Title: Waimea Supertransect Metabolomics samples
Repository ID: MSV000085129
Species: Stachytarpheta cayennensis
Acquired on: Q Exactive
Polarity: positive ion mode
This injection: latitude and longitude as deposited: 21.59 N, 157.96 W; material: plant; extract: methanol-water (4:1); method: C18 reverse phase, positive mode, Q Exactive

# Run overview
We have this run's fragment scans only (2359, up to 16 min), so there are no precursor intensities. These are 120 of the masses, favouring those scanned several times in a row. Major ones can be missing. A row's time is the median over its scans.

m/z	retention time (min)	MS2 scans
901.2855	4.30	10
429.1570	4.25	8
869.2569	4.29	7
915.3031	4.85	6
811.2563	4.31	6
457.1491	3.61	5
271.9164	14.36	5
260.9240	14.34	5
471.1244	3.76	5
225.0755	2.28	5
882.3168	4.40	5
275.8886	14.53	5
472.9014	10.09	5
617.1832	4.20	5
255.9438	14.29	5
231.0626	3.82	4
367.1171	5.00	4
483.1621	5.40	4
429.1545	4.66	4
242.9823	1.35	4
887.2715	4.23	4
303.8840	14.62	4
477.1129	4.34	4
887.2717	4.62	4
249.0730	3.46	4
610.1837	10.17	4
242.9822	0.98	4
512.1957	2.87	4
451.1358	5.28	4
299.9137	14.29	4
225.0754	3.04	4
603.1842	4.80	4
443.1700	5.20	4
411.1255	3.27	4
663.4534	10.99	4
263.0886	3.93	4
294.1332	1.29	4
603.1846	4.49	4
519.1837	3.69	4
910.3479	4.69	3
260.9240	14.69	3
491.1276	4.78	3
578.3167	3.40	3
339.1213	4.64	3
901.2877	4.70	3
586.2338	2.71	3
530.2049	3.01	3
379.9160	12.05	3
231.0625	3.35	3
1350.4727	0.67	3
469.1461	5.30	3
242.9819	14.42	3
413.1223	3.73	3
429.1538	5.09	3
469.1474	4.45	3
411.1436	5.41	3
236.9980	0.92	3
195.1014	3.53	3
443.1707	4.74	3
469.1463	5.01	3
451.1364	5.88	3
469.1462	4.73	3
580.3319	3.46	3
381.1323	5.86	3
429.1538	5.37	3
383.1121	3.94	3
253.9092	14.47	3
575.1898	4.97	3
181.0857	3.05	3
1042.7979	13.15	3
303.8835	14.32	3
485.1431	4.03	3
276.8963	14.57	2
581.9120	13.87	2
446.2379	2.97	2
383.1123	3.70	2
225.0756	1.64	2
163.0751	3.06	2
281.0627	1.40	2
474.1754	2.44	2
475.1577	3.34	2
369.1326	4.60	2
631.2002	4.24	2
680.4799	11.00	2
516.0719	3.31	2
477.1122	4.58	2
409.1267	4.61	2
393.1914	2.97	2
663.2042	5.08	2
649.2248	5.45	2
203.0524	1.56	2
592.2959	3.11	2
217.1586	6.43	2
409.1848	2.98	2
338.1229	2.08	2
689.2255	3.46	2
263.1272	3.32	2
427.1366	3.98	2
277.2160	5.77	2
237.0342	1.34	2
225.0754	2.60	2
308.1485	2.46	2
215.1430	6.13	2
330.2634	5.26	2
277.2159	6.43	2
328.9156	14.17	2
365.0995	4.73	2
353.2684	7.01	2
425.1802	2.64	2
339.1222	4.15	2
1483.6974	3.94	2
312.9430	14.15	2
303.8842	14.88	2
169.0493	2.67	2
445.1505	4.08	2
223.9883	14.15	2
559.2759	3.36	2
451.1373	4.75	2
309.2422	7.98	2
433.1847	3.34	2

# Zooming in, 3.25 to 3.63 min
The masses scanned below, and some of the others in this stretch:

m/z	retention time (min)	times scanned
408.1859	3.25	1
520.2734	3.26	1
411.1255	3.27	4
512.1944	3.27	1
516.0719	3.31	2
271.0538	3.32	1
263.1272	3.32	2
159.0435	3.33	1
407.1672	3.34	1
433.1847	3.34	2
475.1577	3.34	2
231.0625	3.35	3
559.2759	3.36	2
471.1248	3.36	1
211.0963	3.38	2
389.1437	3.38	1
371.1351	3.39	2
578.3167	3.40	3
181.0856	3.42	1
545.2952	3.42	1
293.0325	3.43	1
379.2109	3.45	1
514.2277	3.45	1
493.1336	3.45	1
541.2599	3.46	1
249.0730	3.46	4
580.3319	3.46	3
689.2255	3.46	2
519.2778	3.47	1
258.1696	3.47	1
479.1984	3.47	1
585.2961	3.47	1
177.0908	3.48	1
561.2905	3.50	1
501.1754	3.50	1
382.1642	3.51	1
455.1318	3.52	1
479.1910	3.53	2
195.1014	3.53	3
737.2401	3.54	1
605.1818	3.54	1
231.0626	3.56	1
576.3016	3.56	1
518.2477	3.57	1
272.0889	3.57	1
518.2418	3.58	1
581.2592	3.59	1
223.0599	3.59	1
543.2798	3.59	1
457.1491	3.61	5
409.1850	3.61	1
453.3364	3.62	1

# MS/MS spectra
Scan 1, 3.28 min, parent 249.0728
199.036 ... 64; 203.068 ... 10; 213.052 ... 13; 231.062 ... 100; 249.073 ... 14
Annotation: Tentatively Genipin, COC(=O)C1=COC(O)C2C(CO)=CCC12 (C11H14O5, [M+Na]+). Class: Prenol lipids.
Peak assignments: 203.068 C10H12NaO3+; 231.062 C11H12NaO4+; 249.073 C11H14NaO5+ precursor
Structure candidates for C11H14O5 [M+Na]+, most likely first: Genipin, COC(=O)C1=COC(O)C2C(CO)=CCC12: 0.58; COC(=O)C1=C2CCC(C)=C2C(O)OC1O: 0.07; not listed: 0.35

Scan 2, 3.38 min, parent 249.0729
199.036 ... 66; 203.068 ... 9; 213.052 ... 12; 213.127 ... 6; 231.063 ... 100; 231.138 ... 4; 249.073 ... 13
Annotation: Tentatively Genipin, COC(=O)C1=COC(O)C2C(CO)=CCC12 (C11H14O5, [M+Na]+). Class: Prenol lipids.
Peak assignments: 203.068 C10H12NaO3+; 231.063 C11H12NaO4+; 249.073 C11H14NaO5+ precursor
Structure candidates for C11H14O5 [M+Na]+, most likely first: Genipin, COC(=O)C1=COC(O)C2C(CO)=CCC12: 0.58; COC(=O)C1=C2CCC(C)=C2C(O)OC1O: 0.07; not listed: 0.35

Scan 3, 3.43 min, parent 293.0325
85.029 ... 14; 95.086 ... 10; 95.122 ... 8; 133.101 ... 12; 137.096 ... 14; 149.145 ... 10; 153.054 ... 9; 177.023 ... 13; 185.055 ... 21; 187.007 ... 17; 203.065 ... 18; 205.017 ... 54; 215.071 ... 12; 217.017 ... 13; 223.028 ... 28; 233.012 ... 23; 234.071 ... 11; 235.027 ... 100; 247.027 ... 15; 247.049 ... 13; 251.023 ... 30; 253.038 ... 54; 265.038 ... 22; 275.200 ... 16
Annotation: Losses from the precursor: CO to 265.038, C2H2O to 251.023, CH2O2 to 247.027, C2H4O2 to 233.012. Small ions: 137.096 C9H13O+, 85.029 C4H5O2+. Formula candidates: C10H13O8S+ 0.43.

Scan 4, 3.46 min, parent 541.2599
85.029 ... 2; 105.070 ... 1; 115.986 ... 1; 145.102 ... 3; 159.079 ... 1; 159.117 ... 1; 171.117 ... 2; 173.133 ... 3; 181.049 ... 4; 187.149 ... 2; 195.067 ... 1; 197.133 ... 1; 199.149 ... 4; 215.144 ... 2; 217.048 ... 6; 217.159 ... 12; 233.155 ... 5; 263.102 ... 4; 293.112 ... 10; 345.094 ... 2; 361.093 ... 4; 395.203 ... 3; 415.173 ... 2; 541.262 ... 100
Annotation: Likely formula C25H42O11 ([M+Na]+, ion C25H42NaO11+). Class: Fatty Acyls. This ion alone may not settle the call.
Peak assignments: 85.029 C4H5O2+; 105.070 C8H9+; 145.102 C11H13+; 159.117 C12H15+; 171.117 C13H15+; 173.133 C13H17+; 181.049 C9H9O4+; 187.149 C14H19+; 197.133 C15H17+; 199.149 C15H19+; 217.048 C10H10NaO4+; 217.159 C15H21O+; 233.155 C15H21O2+; 541.262 C25H42NaO11+ precursor

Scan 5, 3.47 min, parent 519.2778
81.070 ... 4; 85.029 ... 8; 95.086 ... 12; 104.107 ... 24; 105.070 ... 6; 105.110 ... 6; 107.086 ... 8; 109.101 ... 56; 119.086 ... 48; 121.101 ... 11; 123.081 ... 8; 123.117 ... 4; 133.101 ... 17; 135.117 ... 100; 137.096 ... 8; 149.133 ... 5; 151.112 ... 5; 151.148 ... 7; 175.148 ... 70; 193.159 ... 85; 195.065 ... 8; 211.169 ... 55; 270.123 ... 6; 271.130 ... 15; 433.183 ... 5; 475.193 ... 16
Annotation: Elutes with scan 4, and the two masses fit one molecule, C25H42O11, as [M+Na]+ there and [M+H]+ here. That would make the ion C25H43O11+.
Peak assignments: 81.070 C6H9+; 85.029 C4H5O2+; 95.086 C7H11+; 105.070 C8H9+; 107.086 C8H11+; 109.101 C8H13+; 119.086 C9H11+; 121.101 C9H13+; 123.081 C8H11O+; 123.117 C9H15+; 133.101 C10H13+; 135.117 C10H15+; 137.096 C9H13O+; 149.133 C11H17+; 151.112 C10H15O+; 151.148 C11H19+; 175.148 C13H19+; 193.159 C13H21O+; 195.065 C10H11O4+; 211.169 C13H23O2+

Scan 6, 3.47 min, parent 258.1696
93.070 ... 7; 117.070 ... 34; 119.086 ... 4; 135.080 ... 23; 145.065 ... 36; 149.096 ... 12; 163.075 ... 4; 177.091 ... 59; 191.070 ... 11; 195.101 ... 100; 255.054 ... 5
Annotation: Likely formula C13H20O4 ([M+NH4]+, ion C13H24NO4+).
Peak assignments: 93.070 C7H9+; 117.070 C9H9+; 119.086 C9H11+; 135.080 C9H11O+; 145.065 C10H9O+; 149.096 C10H13O+; 163.075 C10H11O2+; 177.091 C11H13O2+; 195.101 C11H15O3+

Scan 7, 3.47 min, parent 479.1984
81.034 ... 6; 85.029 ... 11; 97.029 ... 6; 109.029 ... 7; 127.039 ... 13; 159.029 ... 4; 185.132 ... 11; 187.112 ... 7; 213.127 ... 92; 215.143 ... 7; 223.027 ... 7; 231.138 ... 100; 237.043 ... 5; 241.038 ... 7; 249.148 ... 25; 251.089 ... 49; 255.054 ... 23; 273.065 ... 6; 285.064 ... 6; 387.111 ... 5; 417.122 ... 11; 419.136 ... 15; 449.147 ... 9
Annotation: Small ions: 127.039 C6H7O3+, 109.029 C6H5O2+, 97.029 C5H5O2+, 85.029 C4H5O2+, 81.034 C5H5O+.

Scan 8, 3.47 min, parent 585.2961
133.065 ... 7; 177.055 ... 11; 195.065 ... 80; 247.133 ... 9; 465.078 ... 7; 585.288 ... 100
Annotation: Formula candidates: C35H41N2O6+ 0.14.

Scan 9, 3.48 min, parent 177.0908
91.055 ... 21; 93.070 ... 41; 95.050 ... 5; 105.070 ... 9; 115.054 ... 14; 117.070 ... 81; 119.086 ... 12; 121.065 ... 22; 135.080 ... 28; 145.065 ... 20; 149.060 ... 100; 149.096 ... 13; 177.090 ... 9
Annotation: Ion formula C11H13O2+; adduct and structure open. Possibly formed in the source.
Peak assignments: 91.055 C7H7+; 93.070 C7H9+; 95.050 C6H7O+; 105.070 C8H9+; 115.054 C9H7+; 117.070 C9H9+; 119.086 C9H11+; 121.065 C8H9O+; 135.080 C9H11O+; 145.065 C10H9O+; 149.060 C9H9O2+; 149.096 C10H13O+; 177.090 C11H13O2+ precursor

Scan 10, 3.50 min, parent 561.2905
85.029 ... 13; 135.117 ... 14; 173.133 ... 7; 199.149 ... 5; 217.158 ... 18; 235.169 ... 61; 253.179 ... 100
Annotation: Likely formula C27H44O12 ([M+H]+, ion C27H45O12+).
Peak assignments: 85.029 C4H5O2+; 135.117 C10H15+; 173.133 C13H17+; 199.149 C15H19+; 217.158 C15H21O+; 235.169 C15H23O2+; 253.179 C15H25O3+

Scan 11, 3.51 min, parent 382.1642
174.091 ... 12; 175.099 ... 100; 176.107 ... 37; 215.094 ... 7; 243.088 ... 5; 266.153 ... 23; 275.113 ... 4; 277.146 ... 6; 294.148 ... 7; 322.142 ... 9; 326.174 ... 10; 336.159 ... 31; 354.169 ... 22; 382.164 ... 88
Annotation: Ion formula C22H24NO5+; adduct and structure open.
Peak assignments: 174.091 C11H12NO+; 175.099 C11H13NO+•; 176.107 C11H14NO+; 266.153 C18H20NO+; 326.174 C20H24NO3+; 336.159 C21H22NO3+; 354.169 C21H24NO4+; 382.164 C22H24NO5+ precursor

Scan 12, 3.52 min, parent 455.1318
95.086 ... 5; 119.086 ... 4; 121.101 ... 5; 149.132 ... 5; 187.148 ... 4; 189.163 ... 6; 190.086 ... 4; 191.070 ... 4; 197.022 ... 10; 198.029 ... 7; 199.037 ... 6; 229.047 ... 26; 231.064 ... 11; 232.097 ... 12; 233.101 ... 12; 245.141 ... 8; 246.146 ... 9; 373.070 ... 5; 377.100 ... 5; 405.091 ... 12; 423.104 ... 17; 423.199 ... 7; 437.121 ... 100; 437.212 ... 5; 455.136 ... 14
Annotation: Ion formula probably C22H24NaO9+. A better scan would help confirm this.
Peak assignments: 95.086 C7H11+; 119.086 C9H11+; 121.101 C9H13+; 149.132 C11H17+; 187.148 C14H19+; 189.163 C14H21+; 191.070 C11H11O3+; 197.022 C10H6NaO3+; 199.037 C10H8NaO3+; 229.047 C11H10NaO4+; 231.064 C11H12NaO4+; 377.100 C20H18NaO6+; 423.104 C21H20NaO8+; 437.121 C22H22NaO8+; 455.136 C22H24NaO9+ precursor

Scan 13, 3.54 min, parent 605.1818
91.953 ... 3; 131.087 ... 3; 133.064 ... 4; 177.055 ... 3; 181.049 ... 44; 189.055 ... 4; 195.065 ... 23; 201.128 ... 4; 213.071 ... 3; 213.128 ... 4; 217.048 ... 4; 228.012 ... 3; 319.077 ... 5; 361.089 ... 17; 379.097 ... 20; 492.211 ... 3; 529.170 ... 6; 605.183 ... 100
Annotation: Likely formula C27H34O14 ([M+Na]+, ion C27H34NaO14+). A better scan would help confirm this.
Peak assignments: 133.064 C9H9O+; 177.055 C10H9O3+; 181.049 C9H9O4+; 189.055 C11H9O3+; 195.065 C10H11O4+; 201.128 C14H17O+; 213.128 C15H17O+; 217.048 C10H10NaO4+; 361.089 C16H18NaO8+; 605.183 C27H34NaO14+ precursor

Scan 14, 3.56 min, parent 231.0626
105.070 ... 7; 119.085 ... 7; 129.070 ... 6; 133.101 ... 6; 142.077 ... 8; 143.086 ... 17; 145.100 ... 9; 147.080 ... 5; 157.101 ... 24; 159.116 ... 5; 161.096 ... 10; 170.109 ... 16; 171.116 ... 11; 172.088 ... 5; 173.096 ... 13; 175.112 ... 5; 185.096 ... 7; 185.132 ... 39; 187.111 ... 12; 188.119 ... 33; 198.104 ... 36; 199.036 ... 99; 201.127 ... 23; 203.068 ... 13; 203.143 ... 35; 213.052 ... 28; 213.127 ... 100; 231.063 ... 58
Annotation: Likely formula C11H12O4 ([M+Na]+, ion C11H12NaO4+). Much of the strong signal is not assigned to this ion.

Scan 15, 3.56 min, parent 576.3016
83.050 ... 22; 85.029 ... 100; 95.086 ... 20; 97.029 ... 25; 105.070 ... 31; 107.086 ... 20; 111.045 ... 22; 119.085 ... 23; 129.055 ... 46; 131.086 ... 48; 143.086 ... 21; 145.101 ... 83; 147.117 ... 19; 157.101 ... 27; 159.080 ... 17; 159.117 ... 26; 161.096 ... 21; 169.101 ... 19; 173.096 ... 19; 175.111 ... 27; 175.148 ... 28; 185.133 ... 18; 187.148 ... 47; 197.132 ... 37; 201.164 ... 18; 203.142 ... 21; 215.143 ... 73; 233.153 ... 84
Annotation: Likely formula C27H42O12 ([M+NH4]+, ion C27H46NO12+).
Peak assignments: 83.050 C5H7O+; 85.029 C4H5O2+; 95.086 C7H11+; 97.029 C5H5O2+; 105.070 C8H9+; 107.086 C8H11+; 111.045 C6H7O2+; 119.085 C9H11+; 129.055 C6H9O3+; 131.086 C10H11+; 143.086 C11H11+; 145.101 C11H13+; 147.117 C11H15+; 157.101 C12H13+; 159.080 C11H11O+; 159.117 C12H15+; 161.096 C11H13O+; 169.101 C13H13+; 173.096 C12H13O+; 175.111 C12H15O+; 175.148 C13H19+; 185.133 C14H17+; 187.148 C14H19+; 197.132 C15H17+; 201.164 C15H21+; 203.142 C14H19O+; 215.143 C15H19O+; 233.153 C15H21O2+

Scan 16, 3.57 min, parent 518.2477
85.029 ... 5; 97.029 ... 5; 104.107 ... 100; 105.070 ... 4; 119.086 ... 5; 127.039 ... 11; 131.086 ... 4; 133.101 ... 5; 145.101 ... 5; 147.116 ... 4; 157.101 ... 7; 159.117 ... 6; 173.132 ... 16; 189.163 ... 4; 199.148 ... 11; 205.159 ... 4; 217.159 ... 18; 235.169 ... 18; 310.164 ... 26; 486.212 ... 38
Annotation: Small ions: 173.132 C13H17+, 159.117 C12H15+, 157.101 C12H13+, 145.101 C11H13+, 133.101 C10H13+, 127.039 C6H7O3+, 104.107 C5H14NO+, 97.029 C5H5O2+, 85.029 C4H5O2+.

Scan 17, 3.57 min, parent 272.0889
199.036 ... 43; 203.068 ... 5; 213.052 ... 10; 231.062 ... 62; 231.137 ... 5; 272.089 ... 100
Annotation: Ion formula probably C13H15NNaO4+. This ion alone may not settle the call.
Peak assignments: 199.036 C10H8NaO3+; 203.068 C10H12NaO3+; 213.052 C11H10NaO3+; 231.062 C11H12NaO4+; 272.089 C13H15NNaO4+ precursor

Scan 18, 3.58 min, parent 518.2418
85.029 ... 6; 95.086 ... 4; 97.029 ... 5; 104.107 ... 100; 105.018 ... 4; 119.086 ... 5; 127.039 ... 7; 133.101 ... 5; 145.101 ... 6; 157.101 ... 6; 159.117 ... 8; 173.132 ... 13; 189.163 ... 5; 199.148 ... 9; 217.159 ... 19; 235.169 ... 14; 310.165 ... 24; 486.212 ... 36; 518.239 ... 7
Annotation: Small ions: 173.132 C13H17+, 159.117 C12H15+, 157.101 C12H13+, 145.101 C11H13+, 127.039 C6H7O3+, 119.086 C9H11+, 104.107 C5H14NO+, 85.029 C4H5O2+.

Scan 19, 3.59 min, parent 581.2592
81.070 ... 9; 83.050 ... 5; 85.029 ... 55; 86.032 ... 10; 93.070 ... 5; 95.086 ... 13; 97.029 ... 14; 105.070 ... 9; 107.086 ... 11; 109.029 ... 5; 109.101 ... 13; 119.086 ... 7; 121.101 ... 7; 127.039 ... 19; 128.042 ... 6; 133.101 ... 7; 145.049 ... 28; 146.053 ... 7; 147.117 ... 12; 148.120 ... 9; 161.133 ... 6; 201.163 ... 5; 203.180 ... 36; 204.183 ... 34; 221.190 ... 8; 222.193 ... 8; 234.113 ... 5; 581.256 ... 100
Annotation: Comes out with scan 15, and the two masses fit one molecule, C27H42O12, as [M+NH4]+ there and [M+Na]+ here. Going by this scan only: Small ions: 161.133 C12H17+, 147.117 C11H15+, 145.049 C6H9O4+, 133.101 C10H13+, 127.039 C6H7O3+, 121.101 C9H13+, 119.086 C9H11+, 109.101 C8H13+, 109.029 C6H5O2+, 107.086 C8H11+, 105.070 C8H9+, 97.029 C5H5O2+, 95.086 C7H11+, 93.070 C7H9+, 85.029 C4H5O2+, 83.050 C5H7O+, 81.070 C6H9+.

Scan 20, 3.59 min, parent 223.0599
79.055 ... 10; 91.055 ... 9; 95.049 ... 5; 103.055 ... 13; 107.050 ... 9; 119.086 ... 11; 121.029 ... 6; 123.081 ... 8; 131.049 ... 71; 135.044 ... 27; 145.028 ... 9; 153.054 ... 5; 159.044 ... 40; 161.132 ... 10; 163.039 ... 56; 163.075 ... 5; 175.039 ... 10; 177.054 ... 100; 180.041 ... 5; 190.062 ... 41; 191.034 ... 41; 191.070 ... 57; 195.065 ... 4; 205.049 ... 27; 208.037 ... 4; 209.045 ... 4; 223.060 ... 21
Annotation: Likely formula C11H10O5 ([M+H]+, ion C11H11O5+).
Peak assignments: 79.055 C6H7+; 91.055 C7H7+; 95.049 C6H7O+; 103.055 C8H7+; 107.050 C7H7O+; 121.029 C7H5O2+; 123.081 C8H11O+; 131.049 C9H7O+; 135.044 C8H7O2+; 145.028 C9H5O2+; 153.054 C8H9O3+; 159.044 C10H7O2+; 163.039 C9H7O3+; 175.039 C10H7O3+; 177.054 C10H9O3+; 191.034 C10H7O4+; 195.065 C10H11O4+; 205.049 C11H9O4+; 209.045 C10H9O5+; 223.060 C11H11O5+ precursor

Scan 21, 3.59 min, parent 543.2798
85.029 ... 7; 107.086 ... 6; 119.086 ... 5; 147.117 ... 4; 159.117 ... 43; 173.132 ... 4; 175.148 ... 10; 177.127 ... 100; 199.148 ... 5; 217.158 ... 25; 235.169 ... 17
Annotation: Ion formula C27H43O11+; adduct and structure open.
Peak assignments: 85.029 C4H5O2+; 107.086 C8H11+; 119.086 C9H11+; 147.117 C11H15+; 159.117 C12H15+; 173.132 C13H17+; 175.148 C13H19+; 177.127 C12H17O+; 199.148 C15H19+; 217.158 C15H21O+; 235.169 C15H23O2+

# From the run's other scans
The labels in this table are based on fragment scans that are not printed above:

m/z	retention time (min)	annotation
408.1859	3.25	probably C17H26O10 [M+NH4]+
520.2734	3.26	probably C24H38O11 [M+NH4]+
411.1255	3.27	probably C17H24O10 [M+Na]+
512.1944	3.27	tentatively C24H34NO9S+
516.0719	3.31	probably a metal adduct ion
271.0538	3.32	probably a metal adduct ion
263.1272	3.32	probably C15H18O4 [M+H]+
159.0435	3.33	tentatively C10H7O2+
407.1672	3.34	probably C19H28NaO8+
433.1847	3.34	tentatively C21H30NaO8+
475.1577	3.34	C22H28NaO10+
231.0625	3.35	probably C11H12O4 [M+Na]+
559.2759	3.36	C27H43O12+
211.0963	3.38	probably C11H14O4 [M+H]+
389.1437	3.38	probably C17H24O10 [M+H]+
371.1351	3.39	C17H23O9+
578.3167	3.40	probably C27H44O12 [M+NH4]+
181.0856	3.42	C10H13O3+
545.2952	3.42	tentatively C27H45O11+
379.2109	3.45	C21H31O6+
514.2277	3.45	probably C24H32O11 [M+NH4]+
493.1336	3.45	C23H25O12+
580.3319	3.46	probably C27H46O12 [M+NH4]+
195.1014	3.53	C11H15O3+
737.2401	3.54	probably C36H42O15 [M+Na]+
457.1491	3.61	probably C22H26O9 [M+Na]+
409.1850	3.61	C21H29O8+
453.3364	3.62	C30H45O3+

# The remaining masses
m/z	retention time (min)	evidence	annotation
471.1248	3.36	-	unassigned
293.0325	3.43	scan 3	unassigned
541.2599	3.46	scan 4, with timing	probably [M+Na]+ of the molecule that gives 519.2778 (C25H42O11)
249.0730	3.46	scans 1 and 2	tentatively Genipin, C11H14O5 [M+Na]+
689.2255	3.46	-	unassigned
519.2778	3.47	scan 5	probably C25H42O11 [M+H]+
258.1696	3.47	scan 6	probably C13H20O4 [M+NH4]+
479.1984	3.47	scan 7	unassigned
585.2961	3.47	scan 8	unassigned
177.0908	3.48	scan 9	C11H13O2+
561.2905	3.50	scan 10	probably C27H44O12 [M+H]+
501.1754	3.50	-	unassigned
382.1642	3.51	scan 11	C22H24NO5+
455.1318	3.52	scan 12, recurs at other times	tentatively C22H24NaO9+ (perhaps background, or a peak's tail)
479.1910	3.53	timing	probably [M+H-H2O]+ of the molecule that gives 514.2277 (C24H32O11)
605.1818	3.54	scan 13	probably C27H34O14 [M+Na]+
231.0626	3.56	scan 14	probably C11H12O4 [M+Na]+ (the spectrum may be mixed)
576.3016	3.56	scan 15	probably C27H42O12 [M+NH4]+
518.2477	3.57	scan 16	unassigned
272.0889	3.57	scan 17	tentatively C13H15NNaO4+
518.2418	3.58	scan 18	unassigned
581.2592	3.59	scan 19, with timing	probably [M+Na]+ of the molecule that gives 576.3016 (C27H42O12)
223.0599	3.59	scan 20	probably C11H10O5 [M+H]+
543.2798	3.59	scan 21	C27H43O11+

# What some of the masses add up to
- At 3.45 min, 2 masses probably come from one molecule, C24H32O11: 514.2277 [M+NH4]+ and 479.1910 [M+H-H2O]+.
- At 3.47 min, 2 masses probably come from one molecule, C25H42O11: 519.2778 [M+H]+ and 541.2599 [M+Na]+.
- At 3.56 min, 2 masses probably come from one molecule, C27H42O12: 576.3016 [M+NH4]+ and 581.2592 [M+Na]+.